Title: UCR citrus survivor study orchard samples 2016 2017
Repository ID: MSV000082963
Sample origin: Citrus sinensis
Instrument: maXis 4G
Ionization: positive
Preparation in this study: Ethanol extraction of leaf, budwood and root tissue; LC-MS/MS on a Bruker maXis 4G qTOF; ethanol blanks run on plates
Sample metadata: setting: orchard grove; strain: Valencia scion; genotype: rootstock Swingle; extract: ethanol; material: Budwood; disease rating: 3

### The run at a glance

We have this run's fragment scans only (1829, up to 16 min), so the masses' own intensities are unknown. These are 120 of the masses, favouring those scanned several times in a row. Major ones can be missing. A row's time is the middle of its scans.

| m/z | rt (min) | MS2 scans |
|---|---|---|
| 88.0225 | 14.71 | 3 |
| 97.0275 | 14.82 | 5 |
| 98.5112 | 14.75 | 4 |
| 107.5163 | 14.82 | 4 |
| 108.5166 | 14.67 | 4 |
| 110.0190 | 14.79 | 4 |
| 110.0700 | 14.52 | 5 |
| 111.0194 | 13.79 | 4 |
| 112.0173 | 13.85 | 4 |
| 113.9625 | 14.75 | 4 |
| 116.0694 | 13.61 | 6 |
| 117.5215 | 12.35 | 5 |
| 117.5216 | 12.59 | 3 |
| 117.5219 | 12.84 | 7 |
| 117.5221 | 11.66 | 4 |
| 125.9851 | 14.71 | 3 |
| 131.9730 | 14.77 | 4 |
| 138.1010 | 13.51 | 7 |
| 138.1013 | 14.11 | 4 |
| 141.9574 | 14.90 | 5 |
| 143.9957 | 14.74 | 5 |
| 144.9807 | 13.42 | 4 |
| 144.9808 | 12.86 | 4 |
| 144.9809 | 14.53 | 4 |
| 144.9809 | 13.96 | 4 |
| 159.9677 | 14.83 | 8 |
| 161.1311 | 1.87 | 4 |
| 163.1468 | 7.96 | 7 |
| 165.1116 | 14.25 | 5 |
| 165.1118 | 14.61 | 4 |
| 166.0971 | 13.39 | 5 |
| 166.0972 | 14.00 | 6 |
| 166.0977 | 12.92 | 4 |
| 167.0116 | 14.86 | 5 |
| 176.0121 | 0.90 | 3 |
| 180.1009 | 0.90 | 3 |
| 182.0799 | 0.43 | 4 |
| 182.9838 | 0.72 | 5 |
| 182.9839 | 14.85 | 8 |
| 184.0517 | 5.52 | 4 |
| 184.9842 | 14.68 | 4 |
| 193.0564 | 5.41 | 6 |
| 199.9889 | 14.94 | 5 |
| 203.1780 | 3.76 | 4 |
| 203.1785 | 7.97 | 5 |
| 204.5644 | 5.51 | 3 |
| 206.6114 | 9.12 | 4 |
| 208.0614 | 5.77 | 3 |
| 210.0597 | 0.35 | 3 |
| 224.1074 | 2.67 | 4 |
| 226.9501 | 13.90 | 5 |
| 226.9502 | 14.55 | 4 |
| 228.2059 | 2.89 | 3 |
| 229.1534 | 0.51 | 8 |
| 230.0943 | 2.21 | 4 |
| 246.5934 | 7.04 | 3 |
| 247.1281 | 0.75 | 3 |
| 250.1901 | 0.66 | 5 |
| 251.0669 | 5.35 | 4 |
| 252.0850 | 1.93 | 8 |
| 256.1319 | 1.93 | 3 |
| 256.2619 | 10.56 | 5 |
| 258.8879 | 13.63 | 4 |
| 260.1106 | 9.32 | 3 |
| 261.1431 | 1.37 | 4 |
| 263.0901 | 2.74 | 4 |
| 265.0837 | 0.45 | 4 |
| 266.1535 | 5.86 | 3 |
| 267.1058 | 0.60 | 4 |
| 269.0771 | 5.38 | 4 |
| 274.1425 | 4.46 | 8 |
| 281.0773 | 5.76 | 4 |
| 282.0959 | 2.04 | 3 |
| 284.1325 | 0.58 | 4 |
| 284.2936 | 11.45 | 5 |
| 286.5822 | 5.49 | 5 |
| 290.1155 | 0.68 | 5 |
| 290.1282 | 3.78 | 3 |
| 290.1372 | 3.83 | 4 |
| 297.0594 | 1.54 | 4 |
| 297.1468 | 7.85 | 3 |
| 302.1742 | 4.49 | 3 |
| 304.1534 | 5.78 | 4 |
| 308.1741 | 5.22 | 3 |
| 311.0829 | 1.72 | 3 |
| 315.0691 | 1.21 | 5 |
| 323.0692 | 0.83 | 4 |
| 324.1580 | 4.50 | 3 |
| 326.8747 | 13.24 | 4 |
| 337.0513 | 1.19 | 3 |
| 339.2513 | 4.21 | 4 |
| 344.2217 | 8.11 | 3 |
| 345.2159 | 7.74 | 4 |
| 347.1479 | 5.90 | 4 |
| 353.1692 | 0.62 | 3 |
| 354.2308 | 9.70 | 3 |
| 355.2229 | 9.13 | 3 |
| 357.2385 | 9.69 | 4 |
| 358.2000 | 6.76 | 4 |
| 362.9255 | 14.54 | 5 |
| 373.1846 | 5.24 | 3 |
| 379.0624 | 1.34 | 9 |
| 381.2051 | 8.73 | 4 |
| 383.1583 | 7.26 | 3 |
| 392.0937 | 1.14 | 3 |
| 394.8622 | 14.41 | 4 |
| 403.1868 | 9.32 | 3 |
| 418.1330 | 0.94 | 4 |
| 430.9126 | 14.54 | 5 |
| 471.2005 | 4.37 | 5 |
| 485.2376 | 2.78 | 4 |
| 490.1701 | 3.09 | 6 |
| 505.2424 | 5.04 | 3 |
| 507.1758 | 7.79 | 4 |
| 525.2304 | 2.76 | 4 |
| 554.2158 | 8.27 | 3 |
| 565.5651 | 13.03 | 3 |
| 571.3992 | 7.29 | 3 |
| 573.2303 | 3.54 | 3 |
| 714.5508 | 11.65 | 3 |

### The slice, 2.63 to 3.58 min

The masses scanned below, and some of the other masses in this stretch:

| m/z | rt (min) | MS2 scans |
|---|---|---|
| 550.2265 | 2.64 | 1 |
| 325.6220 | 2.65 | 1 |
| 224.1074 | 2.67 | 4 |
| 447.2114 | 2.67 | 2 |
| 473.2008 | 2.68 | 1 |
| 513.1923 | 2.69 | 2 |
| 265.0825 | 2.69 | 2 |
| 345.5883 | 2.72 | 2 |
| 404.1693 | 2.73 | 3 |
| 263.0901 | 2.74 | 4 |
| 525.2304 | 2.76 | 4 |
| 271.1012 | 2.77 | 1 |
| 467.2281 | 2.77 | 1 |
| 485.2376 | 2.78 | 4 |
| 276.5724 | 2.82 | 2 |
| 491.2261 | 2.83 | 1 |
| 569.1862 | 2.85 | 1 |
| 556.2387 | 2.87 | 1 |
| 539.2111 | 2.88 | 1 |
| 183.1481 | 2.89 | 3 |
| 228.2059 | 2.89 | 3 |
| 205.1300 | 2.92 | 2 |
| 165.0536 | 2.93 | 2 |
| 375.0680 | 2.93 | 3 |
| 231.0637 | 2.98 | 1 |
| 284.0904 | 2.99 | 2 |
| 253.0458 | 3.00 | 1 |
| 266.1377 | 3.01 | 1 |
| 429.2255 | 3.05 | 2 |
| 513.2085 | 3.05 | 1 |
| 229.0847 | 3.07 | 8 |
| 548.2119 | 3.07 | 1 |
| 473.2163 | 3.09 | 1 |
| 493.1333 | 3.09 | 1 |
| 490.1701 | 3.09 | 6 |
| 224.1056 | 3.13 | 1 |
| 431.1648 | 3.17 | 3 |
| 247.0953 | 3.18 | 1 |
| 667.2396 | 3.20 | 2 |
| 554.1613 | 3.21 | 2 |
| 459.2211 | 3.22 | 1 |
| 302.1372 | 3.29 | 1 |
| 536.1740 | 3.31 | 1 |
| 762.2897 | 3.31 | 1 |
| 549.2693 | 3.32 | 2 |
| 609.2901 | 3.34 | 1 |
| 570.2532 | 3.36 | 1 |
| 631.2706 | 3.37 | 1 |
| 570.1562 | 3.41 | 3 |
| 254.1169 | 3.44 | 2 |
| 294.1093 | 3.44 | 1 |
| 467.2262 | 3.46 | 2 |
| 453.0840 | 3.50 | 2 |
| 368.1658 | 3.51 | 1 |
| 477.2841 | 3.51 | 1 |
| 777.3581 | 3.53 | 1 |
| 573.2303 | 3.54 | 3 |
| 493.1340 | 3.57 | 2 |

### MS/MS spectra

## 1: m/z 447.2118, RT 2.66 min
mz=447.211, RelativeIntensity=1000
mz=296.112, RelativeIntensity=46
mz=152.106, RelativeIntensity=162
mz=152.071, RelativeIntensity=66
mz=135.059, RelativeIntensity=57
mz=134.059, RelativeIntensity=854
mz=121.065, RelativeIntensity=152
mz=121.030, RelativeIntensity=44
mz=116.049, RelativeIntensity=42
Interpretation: Ion C23H31N2O7+, likely [M+H]+ of C23H30N2O7; structure open. Confidence 0.96. Likely class: Benzene and substituted derivatives.
Candidates for C23H30N2O7 [M+H]+, with the chance of each:
0.18 CNCCc1ccc(OC2OC(COC(=O)c3ccccc3NC)C(O)C(O)C2O)cc1 (in silico)
0.82 other
Peak formulas, by exact mass:
m/z 116.049 C8H6N+
m/z 121.065 C8H9O+
m/z 134.059 C8H8NO+
m/z 152.071 C8H10NO2+
m/z 152.106 C9H14NO+
m/z 296.112 C14H18NO6+ (loss of C9H13NO)
m/z 447.211 C23H31N2O7+ (precursor)

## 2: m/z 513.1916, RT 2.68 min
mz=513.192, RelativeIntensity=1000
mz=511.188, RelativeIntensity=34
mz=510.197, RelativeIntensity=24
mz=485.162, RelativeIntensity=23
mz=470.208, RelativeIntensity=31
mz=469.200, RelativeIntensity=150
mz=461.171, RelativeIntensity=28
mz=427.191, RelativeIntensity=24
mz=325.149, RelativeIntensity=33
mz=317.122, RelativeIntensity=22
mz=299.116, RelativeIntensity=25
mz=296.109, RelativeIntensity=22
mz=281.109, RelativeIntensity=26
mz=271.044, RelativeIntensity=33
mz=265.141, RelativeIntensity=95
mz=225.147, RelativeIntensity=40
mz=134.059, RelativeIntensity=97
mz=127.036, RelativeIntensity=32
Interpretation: Tentative composition C22H34NaO12+. This scan alone may not settle the call. Confidence 0.78.
Peak formulas, by exact mass:
m/z 127.036 C4H8NaO3+
m/z 225.147 C13H21O3+
m/z 271.044 C11H11O8+
m/z 317.122 C14H21O8+ (loss of C8H13NaO4)
m/z 325.149 C13H25O9+ (loss of C9H9NaO3)
m/z 427.191 C19H32NaO9+ (loss of C3H2O3)
m/z 469.200 C21H34NaO10+ (loss of CO2)
m/z 485.162 C20H30NaO12+ (loss of C2H4)
m/z 513.192 C22H34NaO12+ (precursor)

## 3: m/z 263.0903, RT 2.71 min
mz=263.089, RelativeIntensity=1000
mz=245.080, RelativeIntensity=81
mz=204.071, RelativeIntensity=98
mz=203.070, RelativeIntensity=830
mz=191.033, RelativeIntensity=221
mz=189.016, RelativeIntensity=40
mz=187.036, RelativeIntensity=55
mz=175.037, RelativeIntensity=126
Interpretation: The ion is C14H15O5+. Confidence 1.00. Likely class: Coumarins and derivatives.
Peak formulas, by exact mass:
m/z 175.037 C10H7O3+ (loss of C4H8O2)
m/z 187.036 C11H7O3+ (loss of C3H8O2)
m/z 191.033 C10H7O4+ (loss of C4H8O)
m/z 203.070 C12H11O3+ (loss of C2H4O2)
m/z 245.080 C14H13O4+ (loss of H2O)
m/z 263.089 C14H15O5+ (precursor)

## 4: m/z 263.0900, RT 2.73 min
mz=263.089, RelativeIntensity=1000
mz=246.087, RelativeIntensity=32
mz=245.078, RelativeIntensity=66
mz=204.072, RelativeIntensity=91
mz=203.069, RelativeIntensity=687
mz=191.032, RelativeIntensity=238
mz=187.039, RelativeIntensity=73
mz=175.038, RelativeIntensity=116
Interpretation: The ion is C14H15O5+. Confidence 1.00. Likely class: Coumarins and derivatives.
Peak formulas, by exact mass:
m/z 175.038 C10H7O3+ (loss of C4H8O2)
m/z 187.039 C11H7O3+ (loss of C3H8O2)
m/z 191.032 C10H7O4+ (loss of C4H8O)
m/z 203.069 C12H11O3+ (loss of C2H4O2)
m/z 245.078 C14H13O4+ (loss of H2O)
m/z 263.089 C14H15O5+ (precursor)

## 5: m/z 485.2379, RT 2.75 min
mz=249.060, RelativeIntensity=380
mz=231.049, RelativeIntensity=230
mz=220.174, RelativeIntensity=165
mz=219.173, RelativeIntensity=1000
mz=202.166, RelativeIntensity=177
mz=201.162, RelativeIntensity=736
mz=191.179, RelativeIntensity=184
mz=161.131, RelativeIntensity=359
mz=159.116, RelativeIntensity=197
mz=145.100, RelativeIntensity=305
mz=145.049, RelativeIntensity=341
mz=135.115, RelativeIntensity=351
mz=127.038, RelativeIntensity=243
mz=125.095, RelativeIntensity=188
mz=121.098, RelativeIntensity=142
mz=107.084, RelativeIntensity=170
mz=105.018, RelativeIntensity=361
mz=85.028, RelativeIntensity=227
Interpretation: The ion is C24H37O10+. Confidence 0.99. Likely class: Prenol lipids.
Peak formulas, by exact mass:
m/z 85.028 C4H5O2+
m/z 105.018 C3H5O4+
m/z 107.084 C8H11+
m/z 125.095 C8H13O+
m/z 127.038 C6H7O3+
m/z 135.115 C10H15+
m/z 145.049 C6H9O4+
m/z 145.100 C11H13+
m/z 159.116 C12H15+
m/z 161.131 C12H17+
m/z 191.179 C14H23+
m/z 201.162 C15H21+
m/z 219.173 C15H23O+
m/z 231.049 C9H11O7+
m/z 249.060 C9H13O8+

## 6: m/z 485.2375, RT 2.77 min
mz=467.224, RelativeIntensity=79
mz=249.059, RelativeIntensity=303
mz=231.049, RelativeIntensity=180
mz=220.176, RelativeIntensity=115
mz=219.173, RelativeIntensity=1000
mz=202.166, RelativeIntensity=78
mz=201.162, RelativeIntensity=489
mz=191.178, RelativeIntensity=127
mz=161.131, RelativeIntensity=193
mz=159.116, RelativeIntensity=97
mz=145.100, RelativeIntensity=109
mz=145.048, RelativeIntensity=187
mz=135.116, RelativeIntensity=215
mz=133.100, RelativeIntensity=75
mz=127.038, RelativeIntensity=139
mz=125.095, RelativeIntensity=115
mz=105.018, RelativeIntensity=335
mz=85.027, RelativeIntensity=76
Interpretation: The ion is C24H37O10+. Confidence 0.99.
Peak formulas, by exact mass:
m/z 85.027 C4H5O2+
m/z 105.018 C3H5O4+
m/z 125.095 C8H13O+
m/z 127.038 C6H7O3+
m/z 133.100 C10H13+
m/z 135.116 C10H15+
m/z 145.048 C6H9O4+
m/z 145.100 C11H13+
m/z 159.116 C12H15+
m/z 161.131 C12H17+
m/z 191.178 C14H23+
m/z 201.162 C15H21+
m/z 219.173 C15H23O+
m/z 231.049 C9H11O7+
m/z 249.059 C9H13O8+
m/z 467.224 C24H35O9+ (loss of H2O)

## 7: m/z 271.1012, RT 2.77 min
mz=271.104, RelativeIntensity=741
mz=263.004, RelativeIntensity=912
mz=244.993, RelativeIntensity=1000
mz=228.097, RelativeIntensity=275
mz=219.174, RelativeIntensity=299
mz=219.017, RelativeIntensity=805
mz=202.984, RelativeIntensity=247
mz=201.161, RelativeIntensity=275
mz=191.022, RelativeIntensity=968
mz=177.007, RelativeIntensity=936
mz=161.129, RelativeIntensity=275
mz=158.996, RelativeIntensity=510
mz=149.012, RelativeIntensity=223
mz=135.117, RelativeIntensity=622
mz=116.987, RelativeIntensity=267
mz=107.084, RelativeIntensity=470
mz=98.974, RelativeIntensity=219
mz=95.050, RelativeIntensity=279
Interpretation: Not annotated.

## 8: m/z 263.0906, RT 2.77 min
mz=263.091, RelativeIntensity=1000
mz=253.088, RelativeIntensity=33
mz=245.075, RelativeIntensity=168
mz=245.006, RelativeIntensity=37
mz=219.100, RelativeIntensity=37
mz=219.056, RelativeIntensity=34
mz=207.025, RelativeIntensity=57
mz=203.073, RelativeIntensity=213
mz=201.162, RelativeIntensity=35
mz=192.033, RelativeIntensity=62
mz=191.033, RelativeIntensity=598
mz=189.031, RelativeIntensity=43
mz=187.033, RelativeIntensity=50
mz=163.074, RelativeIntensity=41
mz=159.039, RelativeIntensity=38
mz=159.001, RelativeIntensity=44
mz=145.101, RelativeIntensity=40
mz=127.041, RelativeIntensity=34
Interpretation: Ion C14H15O5+, likely [M+H]+ of C14H14O5; structure open. Confidence 0.92. Likely class: Coumarins and derivatives.
Candidates for C14H14O5 [M+H]+, with the chance of each:
0.21 Khellactone, CC1(C)Oc2ccc3ccc(=O)oc3c2C(O)C1O
0.05 CC1(C)Oc2cc3oc(=O)ccc3cc2C(O)C1O
0.04 CC1(C)Oc2ccc3c(=O)ccoc3c2C(O)C1O
0.70 other
Peak formulas, by exact mass:
m/z 145.101 C11H13+ (loss of C3H2O5)
m/z 163.074 C10H11O2+ (loss of C4H4O3)
m/z 191.033 C10H7O4+ (loss of C4H8O)
m/z 219.100 C13H15O3+ (loss of CO2)
m/z 263.091 C14H15O5+ (precursor)

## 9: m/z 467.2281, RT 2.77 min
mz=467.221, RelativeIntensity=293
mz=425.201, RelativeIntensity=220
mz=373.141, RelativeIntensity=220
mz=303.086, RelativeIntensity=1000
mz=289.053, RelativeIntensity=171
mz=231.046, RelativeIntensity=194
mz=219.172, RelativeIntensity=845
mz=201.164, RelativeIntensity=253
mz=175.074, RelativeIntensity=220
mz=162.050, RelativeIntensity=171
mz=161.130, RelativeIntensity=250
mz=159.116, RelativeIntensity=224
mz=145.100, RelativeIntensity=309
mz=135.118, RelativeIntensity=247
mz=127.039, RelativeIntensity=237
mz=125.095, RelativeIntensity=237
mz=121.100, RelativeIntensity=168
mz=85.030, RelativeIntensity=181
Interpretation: Small ions: 159.116 C12H15+, 145.100 C11H13+.

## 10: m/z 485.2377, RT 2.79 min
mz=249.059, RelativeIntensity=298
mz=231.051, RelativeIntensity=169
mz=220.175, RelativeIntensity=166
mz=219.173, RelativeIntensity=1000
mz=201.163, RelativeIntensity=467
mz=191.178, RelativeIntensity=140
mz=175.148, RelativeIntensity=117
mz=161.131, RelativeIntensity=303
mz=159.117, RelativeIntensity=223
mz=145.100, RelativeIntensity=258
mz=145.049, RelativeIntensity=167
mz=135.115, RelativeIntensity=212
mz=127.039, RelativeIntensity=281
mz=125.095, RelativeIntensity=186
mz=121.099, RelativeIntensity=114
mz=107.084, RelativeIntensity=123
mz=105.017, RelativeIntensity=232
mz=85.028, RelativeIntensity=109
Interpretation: The ion is C24H37O10+. Confidence 0.99. Likely class: Prenol lipids.
Peak formulas, by exact mass:
m/z 85.028 C4H5O2+
m/z 105.017 C3H5O4+
m/z 107.084 C8H11+
m/z 125.095 C8H13O+
m/z 127.039 C6H7O3+
m/z 135.115 C10H15+
m/z 145.049 C6H9O4+
m/z 145.100 C11H13+
m/z 159.117 C12H15+
m/z 161.131 C12H17+
m/z 175.148 C13H19+
m/z 191.178 C14H23+
m/z 201.163 C15H21+
m/z 219.173 C15H23O+
m/z 231.051 C9H11O7+
m/z 249.059 C9H13O8+

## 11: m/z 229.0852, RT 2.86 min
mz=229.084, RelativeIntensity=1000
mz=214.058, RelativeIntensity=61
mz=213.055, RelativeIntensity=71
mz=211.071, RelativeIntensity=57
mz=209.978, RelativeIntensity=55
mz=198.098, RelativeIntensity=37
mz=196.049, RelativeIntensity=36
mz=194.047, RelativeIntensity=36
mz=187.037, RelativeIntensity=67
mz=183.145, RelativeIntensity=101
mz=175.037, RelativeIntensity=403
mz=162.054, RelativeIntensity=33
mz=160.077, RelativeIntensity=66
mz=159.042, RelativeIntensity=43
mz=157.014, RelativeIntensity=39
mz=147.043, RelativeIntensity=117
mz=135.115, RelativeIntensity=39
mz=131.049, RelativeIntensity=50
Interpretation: The ion is C14H13O3+. Confidence 0.99. Likely class: Coumarins and derivatives.
Peak formulas, by exact mass:
m/z 131.049 C9H7O+ (loss of C5H6O2)
m/z 147.043 C9H7O2+ (loss of C5H6O)
m/z 175.037 C10H7O3+ (loss of C4H6)
m/z 187.037 C11H7O3+ (loss of C3H6)
m/z 213.055 C13H9O3+ (loss of CH4)
m/z 229.084 C14H13O3+ (precursor)

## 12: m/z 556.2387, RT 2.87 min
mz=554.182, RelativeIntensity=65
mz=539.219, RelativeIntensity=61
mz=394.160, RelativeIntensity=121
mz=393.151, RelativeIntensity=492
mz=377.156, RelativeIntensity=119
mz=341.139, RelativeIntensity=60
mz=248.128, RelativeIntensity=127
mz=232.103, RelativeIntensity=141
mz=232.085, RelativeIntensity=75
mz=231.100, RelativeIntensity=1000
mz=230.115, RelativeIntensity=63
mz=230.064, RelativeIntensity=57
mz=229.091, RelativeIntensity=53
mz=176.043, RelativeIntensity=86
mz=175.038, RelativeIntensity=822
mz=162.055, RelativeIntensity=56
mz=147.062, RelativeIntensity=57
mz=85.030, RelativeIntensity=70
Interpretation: Ion C26H38NO12+, likely [M+NH4]+ of C26H34O12; structure open. Confidence 0.91. Likely class: Coumarins and derivatives.
Candidates for C26H34O12 [M+NH4]+, with the chance of each:
0.15 CC(C)=CCc1c(OC2OC(COC3OC(C)C(O)C(O)C3O)C(O)C(O)C2O)ccc2ccc(=O)oc12 (in silico)
0.05 CC(C)=CCc1cc2ccc(=O)oc2cc1OC1OC(COC2OC(C)C(O)C(O)C2O)C(O)C(O)C1O (in silico)
0.80 other
Peak formulas, by exact mass:
m/z 162.055 C9H8NO2+
m/z 175.038 C10H7O3+
m/z 229.091 C7H17O8+
m/z 230.064 C9H12NO6+
m/z 230.115 C14H16NO2+
m/z 231.100 C14H15O3+
m/z 248.128 C14H18NO3+
m/z 377.156 C20H25O7+ (loss of C6H13NO5)
m/z 393.151 C20H25O8+ (loss of C6H13NO4)

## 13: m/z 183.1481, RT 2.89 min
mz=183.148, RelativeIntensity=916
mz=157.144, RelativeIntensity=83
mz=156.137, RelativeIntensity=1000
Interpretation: Ion C10H19N2O+, likely [M+H]+ of C10H18N2O; structure open. Confidence 0.99.
Peak formulas, by exact mass:
m/z 156.137 C9H18NO+ (loss of HCN)
m/z 183.148 C10H19N2O+ (precursor)

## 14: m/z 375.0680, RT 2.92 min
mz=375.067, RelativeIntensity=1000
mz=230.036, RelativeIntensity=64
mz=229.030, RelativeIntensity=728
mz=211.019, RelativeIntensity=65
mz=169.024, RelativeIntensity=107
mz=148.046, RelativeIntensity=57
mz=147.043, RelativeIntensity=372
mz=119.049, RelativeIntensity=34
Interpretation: Ion C16H16NaO9+, likely [M+Na]+ of C16H16O9; structure open. Confidence 0.97.
Candidates for C16H16O9 [M+Na]+, with the chance of each:
0.10 COC(=O)C(CC(=O)O)C(OC(=O)C=Cc1ccc(O)cc1)C(=O)O (in silico)
0.09 COC(=O)CC(C(=O)O)C(OC(=O)C=Cc1ccc(O)cc1)C(=O)O
0.81 other
Peak formulas, by exact mass:
m/z 119.049 C8H7O+
m/z 147.043 C9H7O2+
m/z 169.024 C9H6NaO2+
m/z 211.019 C7H8NaO6+ (loss of C9H8O3)
m/z 229.030 C7H10NaO7+ (loss of C9H6O2)
m/z 375.067 C16H16NaO9+ (precursor)

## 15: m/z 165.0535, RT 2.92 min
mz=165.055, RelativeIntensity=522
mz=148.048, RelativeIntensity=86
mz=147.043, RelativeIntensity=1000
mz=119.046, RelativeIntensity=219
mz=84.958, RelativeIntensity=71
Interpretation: The ion is C9H9O3+. Confidence 1.00. Likely class: Cinnamic acids and derivatives.
Peak formulas, by exact mass:
m/z 147.043 C9H7O2+ (loss of H2O)
m/z 165.055 C9H9O3+ (precursor)

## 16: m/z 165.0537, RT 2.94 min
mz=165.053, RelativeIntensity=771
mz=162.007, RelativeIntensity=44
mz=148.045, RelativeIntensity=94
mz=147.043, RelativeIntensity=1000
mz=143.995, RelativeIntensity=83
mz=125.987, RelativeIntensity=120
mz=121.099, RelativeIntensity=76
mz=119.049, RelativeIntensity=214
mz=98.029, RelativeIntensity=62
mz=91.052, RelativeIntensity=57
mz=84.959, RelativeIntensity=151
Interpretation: The ion is C9H9O3+. Confidence 1.00. Likely class: Cinnamic acids and derivatives.
Peak formulas, by exact mass:
m/z 91.052 C7H7+ (loss of C2H2O3)
m/z 119.049 C8H7O+ (loss of CH2O2)
m/z 147.043 C9H7O2+ (loss of H2O)
m/z 165.053 C9H9O3+ (precursor)

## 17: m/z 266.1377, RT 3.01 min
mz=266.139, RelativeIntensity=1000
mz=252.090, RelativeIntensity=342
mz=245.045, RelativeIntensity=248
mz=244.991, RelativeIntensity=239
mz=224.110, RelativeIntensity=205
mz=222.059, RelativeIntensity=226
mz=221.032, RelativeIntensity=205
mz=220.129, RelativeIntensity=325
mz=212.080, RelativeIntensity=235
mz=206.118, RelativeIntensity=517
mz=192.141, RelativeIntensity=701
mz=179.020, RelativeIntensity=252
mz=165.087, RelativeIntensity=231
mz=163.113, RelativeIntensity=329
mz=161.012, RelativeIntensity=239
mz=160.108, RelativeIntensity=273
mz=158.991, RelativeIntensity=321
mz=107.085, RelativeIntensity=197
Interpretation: Tentative composition C14H20NO4+. Much of the strong signal is not assigned to this ion.

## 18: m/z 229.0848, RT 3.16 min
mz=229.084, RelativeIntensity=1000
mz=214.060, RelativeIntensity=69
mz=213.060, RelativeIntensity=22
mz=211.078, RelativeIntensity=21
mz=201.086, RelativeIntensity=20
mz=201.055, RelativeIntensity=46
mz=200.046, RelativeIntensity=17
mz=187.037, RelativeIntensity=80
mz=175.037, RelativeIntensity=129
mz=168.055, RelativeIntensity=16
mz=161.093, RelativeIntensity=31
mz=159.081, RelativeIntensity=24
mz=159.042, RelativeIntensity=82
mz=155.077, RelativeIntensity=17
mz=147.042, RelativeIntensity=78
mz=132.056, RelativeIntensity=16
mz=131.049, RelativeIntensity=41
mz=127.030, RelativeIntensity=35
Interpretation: The ion is C14H13O3+. Confidence 0.95.
Peak formulas, by exact mass:
m/z 131.049 C9H7O+ (loss of C5H6O2)
m/z 159.042 C10H7O2+ (loss of C4H6O)
m/z 175.037 C10H7O3+ (loss of C4H6)
m/z 187.037 C11H7O3+ (loss of C3H6)
m/z 201.055 C12H9O3+ (loss of C2H4)
m/z 229.084 C14H13O3+ (precursor)

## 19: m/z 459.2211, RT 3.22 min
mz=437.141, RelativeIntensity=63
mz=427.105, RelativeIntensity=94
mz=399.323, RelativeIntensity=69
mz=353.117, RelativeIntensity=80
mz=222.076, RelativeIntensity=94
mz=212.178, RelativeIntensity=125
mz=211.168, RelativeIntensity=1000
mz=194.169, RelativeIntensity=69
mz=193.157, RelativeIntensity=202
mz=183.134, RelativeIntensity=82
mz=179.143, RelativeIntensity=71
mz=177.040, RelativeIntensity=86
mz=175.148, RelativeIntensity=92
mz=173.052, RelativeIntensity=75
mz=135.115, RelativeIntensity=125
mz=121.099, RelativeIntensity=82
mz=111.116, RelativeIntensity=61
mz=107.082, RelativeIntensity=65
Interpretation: Ion C22H35O10+, likely [M+H]+ of C22H34O10; structure open. Confidence 0.94. Likely class: Fatty Acyls.
Candidates for C22H34O10 [M+H]+, with the chance of each:
0.38 CC1=CC(=O)CC(C)(C)C1CCC(C)OC1OC(COC(=O)CC(=O)O)C(O)C(O)C1O
0.62 other
Peak formulas, by exact mass:
m/z 111.116 C8H15+
m/z 135.115 C10H15+
m/z 175.148 C13H19+
m/z 177.040 C6H9O6+
m/z 179.143 C12H19O+
m/z 193.157 C13H21O+
m/z 211.168 C13H23O2+

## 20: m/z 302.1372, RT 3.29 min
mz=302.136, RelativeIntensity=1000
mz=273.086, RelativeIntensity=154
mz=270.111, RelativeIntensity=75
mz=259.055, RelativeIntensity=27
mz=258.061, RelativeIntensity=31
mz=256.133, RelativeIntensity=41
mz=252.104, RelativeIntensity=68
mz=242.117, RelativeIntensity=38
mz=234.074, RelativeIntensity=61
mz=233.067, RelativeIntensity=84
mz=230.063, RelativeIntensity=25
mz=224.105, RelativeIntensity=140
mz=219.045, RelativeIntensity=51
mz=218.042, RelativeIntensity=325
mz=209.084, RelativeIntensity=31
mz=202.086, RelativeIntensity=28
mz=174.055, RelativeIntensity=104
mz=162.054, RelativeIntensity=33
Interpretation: Ion C17H20NO4+, likely [M+H]+ of C17H19NO4; structure open. Confidence 0.96.
Peak formulas, by exact mass:
m/z 162.054 C9H8NO2+ (loss of C8H12O2)
m/z 174.055 C10H8NO2+ (loss of C7H12O2)
m/z 202.086 C12H12NO2+ (loss of C5H8O2)
m/z 218.042 C11H8NO4+ (loss of C6H12)
m/z 224.105 C15H14NO+ (loss of C2H6O3)
m/z 234.074 C12H12NO4+ (loss of C5H8)
m/z 242.117 C15H16NO2+ (loss of C2H4O2)
m/z 256.133 C16H18NO2+ (loss of CH2O2)
m/z 270.111 C16H16NO3+ (loss of CH4O)
m/z 302.136 C17H20NO4+ (precursor)

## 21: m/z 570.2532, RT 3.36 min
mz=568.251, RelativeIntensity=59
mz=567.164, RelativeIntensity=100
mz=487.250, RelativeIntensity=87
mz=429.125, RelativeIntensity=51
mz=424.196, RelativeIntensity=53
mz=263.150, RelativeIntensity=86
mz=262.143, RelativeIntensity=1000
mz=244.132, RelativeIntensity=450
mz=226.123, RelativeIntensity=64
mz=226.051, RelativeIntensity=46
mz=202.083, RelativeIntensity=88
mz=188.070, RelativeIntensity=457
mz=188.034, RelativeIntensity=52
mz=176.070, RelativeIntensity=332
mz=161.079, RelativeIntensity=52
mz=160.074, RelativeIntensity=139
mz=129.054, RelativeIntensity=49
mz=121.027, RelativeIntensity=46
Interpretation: Ion C27H40NO12+, likely [M+H]+ of C27H39NO12; structure open. Confidence 0.91.
Peak formulas, by exact mass:
m/z 121.027 C7H5O2+
m/z 129.054 C6H9O3+
m/z 160.074 C10H10NO+
m/z 176.070 C10H10NO2+
m/z 188.034 C10H6NO3+
m/z 188.070 C11H10NO2+
m/z 226.123 C15H16NO+
m/z 244.132 C15H18NO2+
m/z 262.143 C15H20NO3+
m/z 424.196 C21H30NO8+ (loss of C6H10O4)
m/z 487.250 C24H39O10+ (loss of C3HNO2)

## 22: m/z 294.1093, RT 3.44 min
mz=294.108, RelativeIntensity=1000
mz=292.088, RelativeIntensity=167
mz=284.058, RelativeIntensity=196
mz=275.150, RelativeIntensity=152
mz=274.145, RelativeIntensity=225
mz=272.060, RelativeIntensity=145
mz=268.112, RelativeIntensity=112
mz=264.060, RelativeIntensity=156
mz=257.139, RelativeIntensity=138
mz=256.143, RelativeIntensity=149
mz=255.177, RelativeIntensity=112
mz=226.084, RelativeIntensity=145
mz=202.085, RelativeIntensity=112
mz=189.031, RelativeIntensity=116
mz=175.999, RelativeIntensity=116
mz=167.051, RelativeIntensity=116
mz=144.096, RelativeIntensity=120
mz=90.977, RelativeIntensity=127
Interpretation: No annotation.

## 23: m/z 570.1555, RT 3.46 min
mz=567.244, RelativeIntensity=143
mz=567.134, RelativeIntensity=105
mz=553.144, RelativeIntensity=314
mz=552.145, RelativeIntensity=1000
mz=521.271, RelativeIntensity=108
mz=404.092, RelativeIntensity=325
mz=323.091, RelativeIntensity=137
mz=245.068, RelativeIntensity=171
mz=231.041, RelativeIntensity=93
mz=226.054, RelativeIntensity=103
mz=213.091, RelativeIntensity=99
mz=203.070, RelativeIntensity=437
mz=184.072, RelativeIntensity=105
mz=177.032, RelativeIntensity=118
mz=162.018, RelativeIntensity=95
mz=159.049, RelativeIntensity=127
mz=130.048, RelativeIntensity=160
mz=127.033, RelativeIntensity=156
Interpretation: Formula only (level 4): C25H21F2N7O7, [M+H]+.
Peak formulas, by exact mass:
m/z 552.145 C25H20F2N7O6+ (loss of H2O)

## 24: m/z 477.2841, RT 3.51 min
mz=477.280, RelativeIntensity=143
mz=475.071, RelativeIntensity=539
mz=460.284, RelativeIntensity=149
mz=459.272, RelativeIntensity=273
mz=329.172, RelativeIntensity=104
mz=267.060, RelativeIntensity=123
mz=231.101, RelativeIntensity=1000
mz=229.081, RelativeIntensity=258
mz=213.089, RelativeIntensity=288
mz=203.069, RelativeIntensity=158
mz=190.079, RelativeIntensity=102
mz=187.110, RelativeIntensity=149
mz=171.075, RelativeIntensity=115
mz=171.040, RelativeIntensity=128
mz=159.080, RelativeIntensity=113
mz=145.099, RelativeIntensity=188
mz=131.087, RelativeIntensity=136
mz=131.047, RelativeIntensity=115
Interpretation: Tentative composition C27H41O7+. Confidence 0.80.
Peak formulas, by exact mass:
m/z 131.047 C9H7O+
m/z 145.099 C11H13+
m/z 159.080 C11H11O+
m/z 187.110 C13H15O+
m/z 203.069 C12H11O3+
m/z 213.089 C14H13O2+
m/z 231.101 C14H15O3+
m/z 329.172 C20H25O4+ (loss of C7H16O3)
m/z 459.272 C27H39O6+ (loss of H2O)
m/z 477.280 C27H41O7+ (precursor)

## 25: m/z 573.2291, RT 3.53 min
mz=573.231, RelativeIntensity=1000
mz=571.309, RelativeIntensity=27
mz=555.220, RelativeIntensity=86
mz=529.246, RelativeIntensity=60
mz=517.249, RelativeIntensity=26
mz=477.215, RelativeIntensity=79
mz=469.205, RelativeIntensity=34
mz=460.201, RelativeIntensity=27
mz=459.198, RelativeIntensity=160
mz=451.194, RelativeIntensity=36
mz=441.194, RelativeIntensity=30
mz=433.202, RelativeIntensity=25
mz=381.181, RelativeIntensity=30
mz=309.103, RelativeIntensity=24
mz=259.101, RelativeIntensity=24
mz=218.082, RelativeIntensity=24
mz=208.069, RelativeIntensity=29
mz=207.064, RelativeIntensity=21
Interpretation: Tentative composition C28H38NaO11+. Another ion of the same compound would help confirm this. Confidence 0.52.
Peak formulas, by exact mass:
m/z 207.064 C11H11O4+
m/z 259.101 C8H19O9+
m/z 555.220 C28H36NaO10+ (loss of H2O)
m/z 573.231 C28H38NaO11+ (precursor)

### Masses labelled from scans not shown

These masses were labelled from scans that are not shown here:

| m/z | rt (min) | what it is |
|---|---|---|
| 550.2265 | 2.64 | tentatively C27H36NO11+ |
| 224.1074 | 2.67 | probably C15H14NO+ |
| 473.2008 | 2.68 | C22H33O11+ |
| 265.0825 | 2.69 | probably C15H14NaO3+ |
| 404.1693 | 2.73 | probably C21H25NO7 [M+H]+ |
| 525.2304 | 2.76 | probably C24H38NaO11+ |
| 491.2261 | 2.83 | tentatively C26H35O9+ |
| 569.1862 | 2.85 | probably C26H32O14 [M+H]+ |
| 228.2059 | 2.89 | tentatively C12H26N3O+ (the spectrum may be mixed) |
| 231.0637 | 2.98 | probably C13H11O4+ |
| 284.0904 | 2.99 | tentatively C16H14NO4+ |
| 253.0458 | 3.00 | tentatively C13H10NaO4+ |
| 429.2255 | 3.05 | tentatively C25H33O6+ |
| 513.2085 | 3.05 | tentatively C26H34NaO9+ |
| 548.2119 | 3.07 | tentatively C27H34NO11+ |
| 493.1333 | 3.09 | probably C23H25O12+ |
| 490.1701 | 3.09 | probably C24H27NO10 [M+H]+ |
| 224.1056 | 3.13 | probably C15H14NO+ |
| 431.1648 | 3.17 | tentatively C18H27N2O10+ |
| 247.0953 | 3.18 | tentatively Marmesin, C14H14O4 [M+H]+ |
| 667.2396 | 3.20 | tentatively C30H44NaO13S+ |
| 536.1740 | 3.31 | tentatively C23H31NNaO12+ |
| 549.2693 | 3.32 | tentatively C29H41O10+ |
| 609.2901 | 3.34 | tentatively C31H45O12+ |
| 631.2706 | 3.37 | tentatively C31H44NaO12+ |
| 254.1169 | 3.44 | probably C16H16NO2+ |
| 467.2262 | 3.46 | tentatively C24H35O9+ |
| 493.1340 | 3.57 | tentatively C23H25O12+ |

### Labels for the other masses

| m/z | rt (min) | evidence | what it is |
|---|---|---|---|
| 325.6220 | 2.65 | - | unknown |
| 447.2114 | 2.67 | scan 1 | probably C23H30N2O7 [M+H]+ |
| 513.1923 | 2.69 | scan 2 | tentatively C22H34NaO12+ |
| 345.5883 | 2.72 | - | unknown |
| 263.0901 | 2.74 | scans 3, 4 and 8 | probably C14H14O5 [M+H]+ |
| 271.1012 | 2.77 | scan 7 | unknown |
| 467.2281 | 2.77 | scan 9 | unknown |
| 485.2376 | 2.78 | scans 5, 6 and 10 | C24H37O10+ |
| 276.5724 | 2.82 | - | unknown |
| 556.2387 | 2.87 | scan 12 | probably C26H34O12 [M+NH4]+ |
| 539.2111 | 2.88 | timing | probably [M+H]+ of the molecule that gives 556.2387 (C26H34O12) |
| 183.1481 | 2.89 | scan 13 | probably C10H18N2O [M+H]+ |
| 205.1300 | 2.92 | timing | probably [M+Na]+ of the molecule that gives 183.1481 (C10H18N2O) |
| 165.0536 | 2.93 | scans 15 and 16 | C9H9O3+ |
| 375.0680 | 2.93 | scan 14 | probably C16H16O9 [M+Na]+ |
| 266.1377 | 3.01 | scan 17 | tentatively C14H20NO4+ (the spectrum may be mixed) |
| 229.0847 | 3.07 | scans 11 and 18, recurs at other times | C14H13O3+ (perhaps background, or a peak's tail) |
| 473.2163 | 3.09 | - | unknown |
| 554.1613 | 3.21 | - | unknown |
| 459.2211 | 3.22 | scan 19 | probably C22H34O10 [M+H]+ |
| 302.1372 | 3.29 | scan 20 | probably C17H19NO4 [M+H]+ |
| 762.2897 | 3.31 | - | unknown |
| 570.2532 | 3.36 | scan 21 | probably C27H39NO12 [M+H]+ |
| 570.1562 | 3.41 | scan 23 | probably C25H21F2N7O7 [M+H]+ |
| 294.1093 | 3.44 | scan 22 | unknown |
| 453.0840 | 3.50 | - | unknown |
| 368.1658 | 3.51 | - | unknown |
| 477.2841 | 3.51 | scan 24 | tentatively C27H41O7+ |
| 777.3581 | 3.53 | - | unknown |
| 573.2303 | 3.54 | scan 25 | tentatively C28H38NaO11+ |

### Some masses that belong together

- At 2.87 min, 2 masses probably come from one molecule, C26H34O12: 556.2387 [M+NH4]+ and 539.2111 [M+H]+.
- At 2.89 min, 2 masses probably come from one molecule, C10H18N2O: 183.1481 [M+H]+ and 205.1300 [M+Na]+.